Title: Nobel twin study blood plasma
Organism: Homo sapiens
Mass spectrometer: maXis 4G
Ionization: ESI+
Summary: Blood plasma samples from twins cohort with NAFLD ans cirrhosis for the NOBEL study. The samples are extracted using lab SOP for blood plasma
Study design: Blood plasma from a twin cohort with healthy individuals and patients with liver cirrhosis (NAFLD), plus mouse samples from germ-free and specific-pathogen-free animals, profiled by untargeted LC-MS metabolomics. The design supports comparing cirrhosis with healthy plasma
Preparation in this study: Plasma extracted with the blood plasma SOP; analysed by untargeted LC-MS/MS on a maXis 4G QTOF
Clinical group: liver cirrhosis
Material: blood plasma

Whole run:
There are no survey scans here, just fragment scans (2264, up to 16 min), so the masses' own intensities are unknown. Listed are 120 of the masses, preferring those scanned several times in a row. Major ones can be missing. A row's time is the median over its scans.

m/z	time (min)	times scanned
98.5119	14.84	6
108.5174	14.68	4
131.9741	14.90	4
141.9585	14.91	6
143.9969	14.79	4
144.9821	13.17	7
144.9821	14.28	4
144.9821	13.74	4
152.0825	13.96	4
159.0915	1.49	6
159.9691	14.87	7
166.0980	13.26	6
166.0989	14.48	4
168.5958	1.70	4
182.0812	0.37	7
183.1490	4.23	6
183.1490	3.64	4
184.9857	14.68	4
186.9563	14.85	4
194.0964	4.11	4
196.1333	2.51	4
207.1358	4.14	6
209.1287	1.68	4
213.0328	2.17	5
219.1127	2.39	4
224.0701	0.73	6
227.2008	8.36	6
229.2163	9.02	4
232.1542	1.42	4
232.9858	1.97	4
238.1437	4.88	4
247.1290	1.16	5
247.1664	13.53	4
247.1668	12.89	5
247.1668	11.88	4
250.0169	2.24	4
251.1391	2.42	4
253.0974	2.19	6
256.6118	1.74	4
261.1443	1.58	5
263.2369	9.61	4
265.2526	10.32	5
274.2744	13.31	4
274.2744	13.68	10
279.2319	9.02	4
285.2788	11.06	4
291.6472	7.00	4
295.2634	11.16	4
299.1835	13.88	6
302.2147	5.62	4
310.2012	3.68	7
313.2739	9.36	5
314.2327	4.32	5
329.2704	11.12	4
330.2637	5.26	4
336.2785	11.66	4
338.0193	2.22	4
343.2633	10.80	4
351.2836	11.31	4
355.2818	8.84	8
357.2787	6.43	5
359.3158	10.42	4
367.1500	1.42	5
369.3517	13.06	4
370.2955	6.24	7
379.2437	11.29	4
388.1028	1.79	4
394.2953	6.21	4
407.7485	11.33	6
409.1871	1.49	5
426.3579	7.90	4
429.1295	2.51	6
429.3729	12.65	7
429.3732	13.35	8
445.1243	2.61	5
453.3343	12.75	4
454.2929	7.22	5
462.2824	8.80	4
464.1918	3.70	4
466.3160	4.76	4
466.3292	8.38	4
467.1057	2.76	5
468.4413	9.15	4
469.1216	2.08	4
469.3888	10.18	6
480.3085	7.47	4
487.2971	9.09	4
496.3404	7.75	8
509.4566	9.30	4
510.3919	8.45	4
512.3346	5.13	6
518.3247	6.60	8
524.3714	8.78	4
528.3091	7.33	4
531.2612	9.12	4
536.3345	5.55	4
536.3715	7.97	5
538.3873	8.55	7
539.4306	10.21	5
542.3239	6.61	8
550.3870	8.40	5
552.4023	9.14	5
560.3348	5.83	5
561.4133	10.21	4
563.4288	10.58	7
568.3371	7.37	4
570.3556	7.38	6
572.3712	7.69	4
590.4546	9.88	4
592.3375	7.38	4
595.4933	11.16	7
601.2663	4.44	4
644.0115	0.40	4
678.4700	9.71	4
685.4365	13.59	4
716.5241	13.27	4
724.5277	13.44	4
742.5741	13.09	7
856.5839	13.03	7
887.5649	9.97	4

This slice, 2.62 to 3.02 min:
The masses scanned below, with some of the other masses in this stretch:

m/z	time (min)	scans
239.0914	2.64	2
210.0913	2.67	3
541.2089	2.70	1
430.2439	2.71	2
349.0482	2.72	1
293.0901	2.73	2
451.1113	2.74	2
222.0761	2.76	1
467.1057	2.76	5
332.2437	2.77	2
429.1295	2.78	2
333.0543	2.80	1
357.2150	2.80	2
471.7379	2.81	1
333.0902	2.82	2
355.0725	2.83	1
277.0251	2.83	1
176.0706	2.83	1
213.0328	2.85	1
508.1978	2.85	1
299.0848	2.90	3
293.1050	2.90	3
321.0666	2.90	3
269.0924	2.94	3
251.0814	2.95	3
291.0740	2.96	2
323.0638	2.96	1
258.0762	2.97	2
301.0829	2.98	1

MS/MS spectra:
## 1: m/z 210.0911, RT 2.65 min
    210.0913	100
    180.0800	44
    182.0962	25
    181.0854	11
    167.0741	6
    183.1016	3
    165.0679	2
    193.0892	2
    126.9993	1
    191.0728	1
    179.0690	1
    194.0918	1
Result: Likely formula C14H11NO ([M+H]+, ion C14H12NO+). Estimated probability 0.90.
Chance of each structure for C14H11NO [M+H]+:
  9,10-dihydroacridine-9-carbaldehyde, O=CC1c2ccccc2Nc2ccccc21 0.10
  6,11-dihydrobenzo[b][1]benzazepin-5-one, O=C1Cc2ccccc2Nc2ccccc21 0.03
  something else 0.87
Fragment ions:
  180.0800 C13H10N+ (CH2O lost)
  182.0962 C13H12N+ (CO lost)
  210.0913 C14H12NO+ precursor

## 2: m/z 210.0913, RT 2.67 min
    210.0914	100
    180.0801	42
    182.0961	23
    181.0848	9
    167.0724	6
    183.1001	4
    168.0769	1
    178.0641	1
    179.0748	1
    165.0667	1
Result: Composition C14H12NO+; not identified further. Estimated probability 1.00.
Fragment ions:
  167.0724 C12H9N+•
  180.0801 C13H10N+ (CH2O lost)
  182.0961 C13H12N+ (CO lost)
  210.0914 C14H12NO+ precursor

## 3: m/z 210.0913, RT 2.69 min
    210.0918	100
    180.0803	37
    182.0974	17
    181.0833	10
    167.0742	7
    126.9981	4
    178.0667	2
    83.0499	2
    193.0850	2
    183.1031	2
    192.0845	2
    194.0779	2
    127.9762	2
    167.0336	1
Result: Best ion formula, uncertain: C14H12NO+. May be an in-source fragment. Estimated probability 0.87.
Fragment ions:
  83.0499 C5H7O+
  180.0803 C13H10N+ (CH2O lost)
  210.0918 C14H12NO+ precursor

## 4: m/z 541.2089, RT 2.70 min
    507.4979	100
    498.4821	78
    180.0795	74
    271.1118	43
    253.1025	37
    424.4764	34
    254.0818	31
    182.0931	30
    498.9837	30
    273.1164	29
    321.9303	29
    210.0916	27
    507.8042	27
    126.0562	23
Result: Best ion formula, uncertain: C30H29N4O6+. Another ion of the same compound would help confirm this. Much of the strong signal is not assigned to this ion.

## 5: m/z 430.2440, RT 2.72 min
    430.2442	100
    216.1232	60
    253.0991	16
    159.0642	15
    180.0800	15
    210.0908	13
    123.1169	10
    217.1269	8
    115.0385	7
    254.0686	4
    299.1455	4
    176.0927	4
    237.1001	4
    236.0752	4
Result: [M+H]+ of C21H35NO8, probably COC(=O)CCC(=O)OCCN1C(C)(C)CC(OC(=O)CCC(=O)OC)CC1(C)C. This scan alone may not settle the call. Estimated probability 0.73.
Chance of each structure for C21H35NO8 [M+H]+:
  COC(=O)CCC(=O)OCCN1C(C)(C)CC(OC(=O)CCC(=O)OC)CC1(C)C 0.73
  something else 0.27
Fragment ions:
  115.0385 C5H7O3+ (piece *C(=O)CCC(=O)OC)
  123.1169 C9H15+
  159.0642 C7H11O4+ (piece *CCOC(=O)CCC(=O)OC)
  180.0800 C13H10N+
  210.0908 C14H12NO+
  216.1232 C10H18NO4+
  236.0752 C8H14NO7+
  430.2442 C21H36NO8+ precursor

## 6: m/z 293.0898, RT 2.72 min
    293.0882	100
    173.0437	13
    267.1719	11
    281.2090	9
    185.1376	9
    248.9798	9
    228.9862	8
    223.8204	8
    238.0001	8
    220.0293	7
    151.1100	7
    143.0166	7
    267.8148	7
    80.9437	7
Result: Composition C15H14N2NaO3+; not identified further. Another ion of the same compound would help confirm this.

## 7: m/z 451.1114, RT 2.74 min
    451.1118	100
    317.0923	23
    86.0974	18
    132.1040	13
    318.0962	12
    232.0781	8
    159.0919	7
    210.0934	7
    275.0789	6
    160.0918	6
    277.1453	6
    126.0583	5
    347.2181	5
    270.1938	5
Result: Composition C21H20N2NaO8+; not identified further. Another ion of the same compound would help confirm this.

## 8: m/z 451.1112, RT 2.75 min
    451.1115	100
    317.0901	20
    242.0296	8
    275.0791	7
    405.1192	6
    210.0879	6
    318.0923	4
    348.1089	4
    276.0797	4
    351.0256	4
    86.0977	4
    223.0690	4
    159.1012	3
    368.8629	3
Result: Likely formula C21H20N2O8 ([M+Na]+, ion C21H20N2NaO8+). Another ion of the same compound would help confirm this. Estimated probability 0.89.
Fragment ions:
  210.0879 C12H13NNaO+
  223.0690 C8H12N2NaO4+
  242.0296 C9H8NO7+
  275.0791 C15H12N2NaO2+
  451.1115 C21H20N2NaO8+ precursor

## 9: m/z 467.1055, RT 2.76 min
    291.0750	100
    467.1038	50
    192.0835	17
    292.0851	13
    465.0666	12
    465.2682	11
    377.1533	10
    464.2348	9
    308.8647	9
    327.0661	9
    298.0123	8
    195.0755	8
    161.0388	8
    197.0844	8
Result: Best ion formula, uncertain: C21H20N2NaO9+. Another ion of the same compound would help confirm this. Estimated probability 0.75.
Fragment ions:
  195.0755 C9H11N2O3+
  291.0750 C17H11N2O3+
  467.1038 C21H20N2NaO9+ precursor

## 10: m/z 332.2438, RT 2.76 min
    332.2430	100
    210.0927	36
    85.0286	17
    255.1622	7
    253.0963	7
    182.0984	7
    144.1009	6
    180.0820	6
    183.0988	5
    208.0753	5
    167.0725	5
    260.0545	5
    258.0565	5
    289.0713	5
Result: acylcarnitine; CAR 10:0;O; C17H33NO5; [M+H]+.
Fragment ions:
  85.0286 C4H5O2+
  144.1009 C7H14NO2+

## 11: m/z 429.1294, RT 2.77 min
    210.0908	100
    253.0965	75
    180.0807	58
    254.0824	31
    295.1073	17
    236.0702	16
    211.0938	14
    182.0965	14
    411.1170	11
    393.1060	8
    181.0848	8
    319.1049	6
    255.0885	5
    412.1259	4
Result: Appears at about the same time as scan 8, and together they fit one molecule, C21H20N2O8, as [M+Na]+ there and [M+H]+ here. That would make the ion C21H21N2O8+.
Chance of each structure for C21H20N2O8 [M+H]+:
  O=C(O)C1OC(NC(=O)N2c3ccccc3C3OC3c3ccccc32)C(O)C(O)C1O 0.41
  O=C1Cc2ccccc2N(C(=O)NC2OC(C(=O)O)C(O)C(O)C2O)c2ccccc21 0.12
  NC(=O)N1c2ccccc2C=C(OC2OC(C(=O)O)C(O)C(O)C2O)c2ccccc21 0.09
  something else 0.38
Fragment ions:
  180.0807 C13H10N+
  182.0965 C13H12N+
  210.0908 C14H12NO+
  236.0702 C15H10NO2+
  253.0965 C15H13N2O2+
  254.0824 C18H10N2+•
  295.1073 C17H15N2O3+
  393.1060 C21H17N2O6+ (2 H2O lost)
  411.1170 C21H19N2O7+ (H2O lost)

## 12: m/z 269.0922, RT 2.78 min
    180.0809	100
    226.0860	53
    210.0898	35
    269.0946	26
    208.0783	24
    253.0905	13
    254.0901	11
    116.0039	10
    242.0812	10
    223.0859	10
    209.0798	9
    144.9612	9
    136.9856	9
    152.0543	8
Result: Likely formula C15H12N2O3 ([M+H]+, ion C15H13N2O3+). Estimated probability 0.78.
Fragment ions:
  180.0809 C13H10N+ (C2H3NO3 lost)
  223.0859 C14H11N2O+ (CH2O2 lost)
  226.0860 C14H12NO2+ (HNCO lost)
  242.0812 C14H12NO3+ (HCN lost)
  269.0946 C15H13N2O3+ precursor

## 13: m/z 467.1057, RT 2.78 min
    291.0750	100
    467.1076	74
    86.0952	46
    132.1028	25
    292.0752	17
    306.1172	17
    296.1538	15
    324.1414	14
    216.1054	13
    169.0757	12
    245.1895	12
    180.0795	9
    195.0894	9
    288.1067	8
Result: Best ion formula, uncertain: C21H20N2NaO9+. Another ion of the same compound would help confirm this.

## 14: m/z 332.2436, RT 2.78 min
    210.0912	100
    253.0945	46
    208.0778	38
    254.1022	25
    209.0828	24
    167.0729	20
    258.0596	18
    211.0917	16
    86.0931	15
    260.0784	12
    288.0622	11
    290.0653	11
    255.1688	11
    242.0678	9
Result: Formula: undetermined. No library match.

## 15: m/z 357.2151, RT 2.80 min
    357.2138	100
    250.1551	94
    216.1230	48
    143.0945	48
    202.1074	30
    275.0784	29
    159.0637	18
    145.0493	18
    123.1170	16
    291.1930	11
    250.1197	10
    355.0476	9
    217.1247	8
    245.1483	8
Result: Low-mass fragments fit 145.0493 C6H9O4+, 123.1170 C9H15+. Formula: undetermined. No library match.

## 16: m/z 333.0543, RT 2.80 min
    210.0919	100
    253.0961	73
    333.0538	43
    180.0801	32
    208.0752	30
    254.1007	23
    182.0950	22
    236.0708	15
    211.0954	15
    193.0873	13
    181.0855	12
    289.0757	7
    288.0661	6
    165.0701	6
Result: Likely formula C15H12N2O5S ([M+H]+, ion C15H13N2O5S+). Estimated probability 0.79.
Chance of each structure for C15H12N2O5S [M+H]+:
  (11-carbamoylbenzo[b][1]benzazepin-5-yl) hydrogen sulfate, NC(=O)N1c2ccccc2C=C(OS(=O)(=O)O)c2ccccc21 0.32
  (5-oxo-6H-benzo[b][1]benzazepine-11-carbonyl)sulfamic acid, O=C1Cc2ccccc2N(C(=O)NS(=O)(=O)O)c2ccccc21 0.21
  NC(=O)N1c2ccccc2C=Cc2ccc(OS(=O)(=O)O)cc21 (in silico) 0.03
  something else 0.44
Fragment ions:
  165.0701 C13H9+
  180.0801 C13H10N+
  193.0873 C14H11N+•
  208.0752 C14H10NO+
  210.0919 C14H12NO+
  236.0708 C15H10NO2+ (H3NO3S lost)
  253.0961 C15H13N2O2+ (SO3 lost)
  333.0538 C15H13N2O5S+ precursor

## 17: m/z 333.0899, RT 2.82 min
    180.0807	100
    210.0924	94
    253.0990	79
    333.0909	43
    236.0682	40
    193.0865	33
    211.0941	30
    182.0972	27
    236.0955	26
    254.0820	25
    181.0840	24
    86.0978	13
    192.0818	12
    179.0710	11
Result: Best ion formula, uncertain: C16H17N2O4S+.

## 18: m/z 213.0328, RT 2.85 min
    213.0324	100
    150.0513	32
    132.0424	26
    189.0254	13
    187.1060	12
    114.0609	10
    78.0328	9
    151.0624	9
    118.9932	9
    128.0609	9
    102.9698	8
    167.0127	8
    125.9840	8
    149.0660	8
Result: Best ion formula, uncertain: C8H9N2O3S+.

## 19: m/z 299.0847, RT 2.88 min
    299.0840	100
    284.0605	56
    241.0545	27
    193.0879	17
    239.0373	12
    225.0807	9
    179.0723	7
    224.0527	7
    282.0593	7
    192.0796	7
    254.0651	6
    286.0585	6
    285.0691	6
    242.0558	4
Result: Likely formula C16H14N2O2S ([M+H]+, ion C16H15N2O2S+). Estimated probability 0.94.
Chance of each structure for C16H14N2O2S [M+H]+:
  2-methylsulfinylbenzo[b][1]benzazepine-11-carboxamide, CS(=O)c1ccc2c(c1)N(C(N)=O)c1ccccc1C=C2 0.41
  3-methylsulfinylbenzo[b][1]benzazepine-11-carboxamide, CS(=O)c1ccc2c(c1)C=Cc1ccccc1N2C(N)=O 0.09
  something else 0.50
Fragment ions:
  179.0723 C13H9N+•
  192.0796 C14H10N+
  193.0879 C14H11N+•
  224.0527 C14H10NS+ (C2H5NO2 lost)
  241.0545 C14H11NOS+•
  284.0605 C15H12N2O2S+•
  285.0691 C15H13N2O2S+ (CH2 lost)
  299.0840 C16H15N2O2S+ precursor

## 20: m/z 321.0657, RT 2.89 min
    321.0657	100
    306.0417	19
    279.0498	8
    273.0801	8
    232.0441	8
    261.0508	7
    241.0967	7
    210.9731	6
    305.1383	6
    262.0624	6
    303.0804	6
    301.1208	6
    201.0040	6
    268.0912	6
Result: Comes out with scan 19, and the two masses fit one molecule, C16H14N2O2S, as [M+H]+ there and [M+Na]+ here. That would make the ion C16H14N2NaO2S+.

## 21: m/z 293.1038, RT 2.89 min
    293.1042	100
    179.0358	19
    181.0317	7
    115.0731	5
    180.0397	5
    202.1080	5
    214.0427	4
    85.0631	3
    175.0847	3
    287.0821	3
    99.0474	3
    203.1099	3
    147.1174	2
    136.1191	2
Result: Best ion formula, uncertain: C15H18ClN2O2+. This scan alone may not settle the call.

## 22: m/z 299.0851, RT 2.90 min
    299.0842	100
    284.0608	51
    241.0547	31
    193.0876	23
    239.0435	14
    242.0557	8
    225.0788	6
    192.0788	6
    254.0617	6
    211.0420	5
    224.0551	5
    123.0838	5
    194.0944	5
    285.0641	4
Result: Candidate ion formulas, none certain: C16H15N2O2S+ 0.43. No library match.

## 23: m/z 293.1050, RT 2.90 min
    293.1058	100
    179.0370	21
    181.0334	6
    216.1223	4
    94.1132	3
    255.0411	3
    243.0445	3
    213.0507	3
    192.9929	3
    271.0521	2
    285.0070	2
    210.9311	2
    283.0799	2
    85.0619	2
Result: Likely formula C15H17ClN2O2 ([M+H]+, ion C15H18ClN2O2+).

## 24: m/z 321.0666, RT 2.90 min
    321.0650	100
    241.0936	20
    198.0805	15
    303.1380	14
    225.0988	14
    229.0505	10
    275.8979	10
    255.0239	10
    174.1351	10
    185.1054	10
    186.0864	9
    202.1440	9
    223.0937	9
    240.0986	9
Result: Comes out with scan 19, and the two masses fit one molecule, C16H14N2O2S, as [M+H]+ there and [M+Na]+ here. The ion is then C16H14N2NaO2S+.

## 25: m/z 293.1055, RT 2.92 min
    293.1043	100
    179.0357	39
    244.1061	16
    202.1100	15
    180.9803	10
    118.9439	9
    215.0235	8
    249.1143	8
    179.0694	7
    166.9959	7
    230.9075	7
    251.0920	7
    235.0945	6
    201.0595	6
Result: Best ion formula, uncertain: C15H18ClN2O2+. This scan alone may not settle the call.

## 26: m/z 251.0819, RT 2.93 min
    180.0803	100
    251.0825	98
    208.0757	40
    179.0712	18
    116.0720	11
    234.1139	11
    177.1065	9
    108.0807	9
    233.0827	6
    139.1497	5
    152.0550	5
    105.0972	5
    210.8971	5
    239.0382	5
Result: Appears at about the same time as scan 12, and together they fit one molecule, C15H12N2O3, as [M+H]+ there and [M+H-H2O]+ here. So this ion is probably C15H11N2O2+.
Chance of each structure for C15H10N2O2 [M+H]+:
  4,4'-Diphenylmethane diisocyanate, O=C=Nc1ccc(Cc2ccc(N=C=O)cc2)cc1 0.26
  1-isocyanato-2-[(2-isocyanatophenyl)methyl]benzene, O=C=Nc1ccccc1Cc1ccccc1N=C=O 0.09
  O=C1NC2c3ccccc3C(=O)N2c2ccccc21 0.04
  something else 0.61
Fragment ions:
  180.0803 C13H10N+ (C2HNO2 lost)
  208.0757 C14H10NO+ (HNCO lost)
  251.0825 C15H11N2O2+ precursor

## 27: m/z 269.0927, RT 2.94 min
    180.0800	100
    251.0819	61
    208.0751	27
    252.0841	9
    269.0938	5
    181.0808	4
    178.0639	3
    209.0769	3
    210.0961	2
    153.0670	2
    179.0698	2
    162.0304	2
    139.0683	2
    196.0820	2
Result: Likely formula C15H12N2O3 ([M+H]+, ion C15H13N2O3+). Estimated probability 0.93.
Fragment ions:
  180.0800 C13H10N+ (C2H3NO3 lost)
  208.0751 C14H10NO+ (CH3NO2 lost)
  251.0819 C15H11N2O2+ (H2O lost)
  269.0938 C15H13N2O3+ precursor

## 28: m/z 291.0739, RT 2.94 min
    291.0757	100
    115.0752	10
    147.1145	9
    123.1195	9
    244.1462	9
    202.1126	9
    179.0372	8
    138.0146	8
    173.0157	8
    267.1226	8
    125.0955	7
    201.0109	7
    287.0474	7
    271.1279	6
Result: Appears at about the same time as scan 12, and the two masses fit one molecule, C15H12N2O3, as [M+H]+ there and [M+Na]+ here. Going by this scan only: Low-mass fragments fit 115.0752 C6H11O2+. Formula: undetermined. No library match.

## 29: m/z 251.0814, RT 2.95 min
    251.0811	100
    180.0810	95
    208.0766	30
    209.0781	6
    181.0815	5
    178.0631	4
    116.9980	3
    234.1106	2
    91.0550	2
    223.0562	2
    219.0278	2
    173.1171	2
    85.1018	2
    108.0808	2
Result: Elutes with scan 12, and the two masses fit one molecule, C15H12N2O3, as [M+H]+ there and [M+H-H2O]+ here. That would make the ion C15H11N2O2+.
Chance of each structure for C15H10N2O2 [M+H]+:
  4,4'-Diphenylmethane diisocyanate, O=C=Nc1ccc(Cc2ccc(N=C=O)cc2)cc1 0.26
  O=C1NC2c3ccccc3C(=O)N2c2ccccc21 0.04
  1-isocyanato-3-(2-isocyanatophenyl)-2-methylbenzene, Cc1c(N=C=O)cccc1-c1ccccc1N=C=O 0.04
  10-methylpyrrolo[3,4-a]carbazole-1,3-dione, Cn1c2ccccc2c2ccc3c(c21)C(=O)NC3=O 0.04
  something else 0.62
Fragment ions:
  180.0810 C13H10N+ (C2HNO2 lost)
  251.0811 C15H11N2O2+ precursor

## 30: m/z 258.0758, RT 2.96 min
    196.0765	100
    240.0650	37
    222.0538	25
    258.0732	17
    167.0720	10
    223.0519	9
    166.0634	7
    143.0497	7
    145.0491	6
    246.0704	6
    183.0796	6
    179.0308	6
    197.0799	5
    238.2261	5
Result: Likely formula C14H11NO4 ([M+H]+, ion C14H12NO4+).

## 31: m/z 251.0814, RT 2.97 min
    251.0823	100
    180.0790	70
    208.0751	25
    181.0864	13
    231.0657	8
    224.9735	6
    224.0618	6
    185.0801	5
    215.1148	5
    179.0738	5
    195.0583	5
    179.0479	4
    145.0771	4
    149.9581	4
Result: Comes out with scan 12, and the two masses fit one molecule, C15H12N2O3, as [M+H]+ there and [M+H-H2O]+ here. So this ion is probably C15H11N2O2+.

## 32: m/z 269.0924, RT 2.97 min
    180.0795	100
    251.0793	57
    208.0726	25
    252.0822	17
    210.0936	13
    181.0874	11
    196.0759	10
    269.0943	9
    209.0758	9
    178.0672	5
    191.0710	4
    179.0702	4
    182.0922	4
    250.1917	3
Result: Likely formula C15H12N2O3 ([M+H]+, ion C15H13N2O3+). This scan alone may not settle the call. Estimated probability 0.72.
Fragment ions:
  180.0795 C13H10N+ (C2H3NO3 lost)
  181.0874 C13H11N+•
  196.0759 C13H10NO+ (C2H3NO2 lost)
  269.0943 C15H13N2O3+ precursor

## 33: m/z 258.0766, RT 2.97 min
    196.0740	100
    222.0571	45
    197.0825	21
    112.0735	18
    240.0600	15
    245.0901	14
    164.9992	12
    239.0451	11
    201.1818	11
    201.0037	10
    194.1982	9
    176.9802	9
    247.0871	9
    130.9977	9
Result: Composition C14H12NO4+; not identified further. This scan alone may not settle the call.

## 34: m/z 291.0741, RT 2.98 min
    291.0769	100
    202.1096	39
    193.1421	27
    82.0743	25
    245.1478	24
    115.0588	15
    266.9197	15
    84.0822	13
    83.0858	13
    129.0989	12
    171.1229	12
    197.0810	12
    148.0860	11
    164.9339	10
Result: Elutes with scan 12, and the two masses fit one molecule, C15H12N2O3, as [M+H]+ there and [M+Na]+ here. Without that clue: Low-mass fragments fit 148.0860 C8H10N3+, 83.0858 C6H11+. Formula: undetermined. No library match.

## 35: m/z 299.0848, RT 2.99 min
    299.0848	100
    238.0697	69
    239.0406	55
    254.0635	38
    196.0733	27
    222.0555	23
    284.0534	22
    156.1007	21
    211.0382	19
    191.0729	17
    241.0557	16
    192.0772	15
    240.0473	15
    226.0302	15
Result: Composition C16H15N2O2S+; not identified further. This scan alone may not settle the call.

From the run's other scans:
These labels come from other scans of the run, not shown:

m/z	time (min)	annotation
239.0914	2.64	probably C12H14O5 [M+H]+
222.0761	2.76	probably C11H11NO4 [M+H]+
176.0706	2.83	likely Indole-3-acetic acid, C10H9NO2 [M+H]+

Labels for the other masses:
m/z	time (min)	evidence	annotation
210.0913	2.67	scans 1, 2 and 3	probably C14H11NO [M+H]+
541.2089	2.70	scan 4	tentatively C30H29N4O6+ (the spectrum may be mixed)
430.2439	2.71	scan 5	likely COC(=O)CCC(=O)OCCN1C(C)(C)CC(OC(=O)CCC(=O)OC)CC1(C)C, C21H35NO8 [M+H]+, usually a lab contaminant
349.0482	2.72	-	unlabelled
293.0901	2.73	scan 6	probably C15H14N2NaO3+
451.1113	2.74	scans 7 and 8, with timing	probably [M+Na]+ of the molecule that gives 429.1295 (C21H20N2O8)
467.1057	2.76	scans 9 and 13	tentatively C21H20N2NaO9+
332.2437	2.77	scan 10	CAR 10:0;O, C17H33NO5 [M+H]+
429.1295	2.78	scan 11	probably C21H20N2O8 [M+H]+
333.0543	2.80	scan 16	probably C15H12N2O5S [M+H]+
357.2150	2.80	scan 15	unlabelled
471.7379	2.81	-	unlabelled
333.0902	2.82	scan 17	tentatively C16H17N2O4S+
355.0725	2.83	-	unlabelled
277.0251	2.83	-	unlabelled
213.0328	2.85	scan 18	tentatively C8H9N2O3S+
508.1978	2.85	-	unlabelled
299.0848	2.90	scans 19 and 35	probably C16H14N2O2S [M+H]+
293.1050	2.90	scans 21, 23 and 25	probably C15H17ClN2O2 [M+H]+
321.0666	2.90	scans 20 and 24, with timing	probably [M+Na]+ of the molecule that gives 299.0848 (C16H14N2O2S)
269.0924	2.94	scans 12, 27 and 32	probably C15H12N2O3 [M+H]+
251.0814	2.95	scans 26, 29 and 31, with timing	probably [M+H-H2O]+ of the molecule that gives 269.0924 (C15H12N2O3)
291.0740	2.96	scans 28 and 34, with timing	probably [M+Na]+ of the molecule that gives 269.0924 (C15H12N2O3)
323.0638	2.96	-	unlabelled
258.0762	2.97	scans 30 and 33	probably C14H11NO4 [M+H]+
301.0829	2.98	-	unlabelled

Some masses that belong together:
- At 2.78 min, 2 masses probably come from one molecule, C21H20N2O8: 429.1295 [M+H]+ and 451.1113 [M+Na]+.
- At 2.90 min, 2 masses probably come from one molecule, C16H14N2O2S: 299.0848 [M+H]+ and 321.0666 [M+Na]+.
- At 2.94 min, 3 masses probably come from one molecule, C15H12N2O3: 269.0924 [M+H]+, 291.0740 [M+Na]+ and 251.0814 [M+H-H2O]+.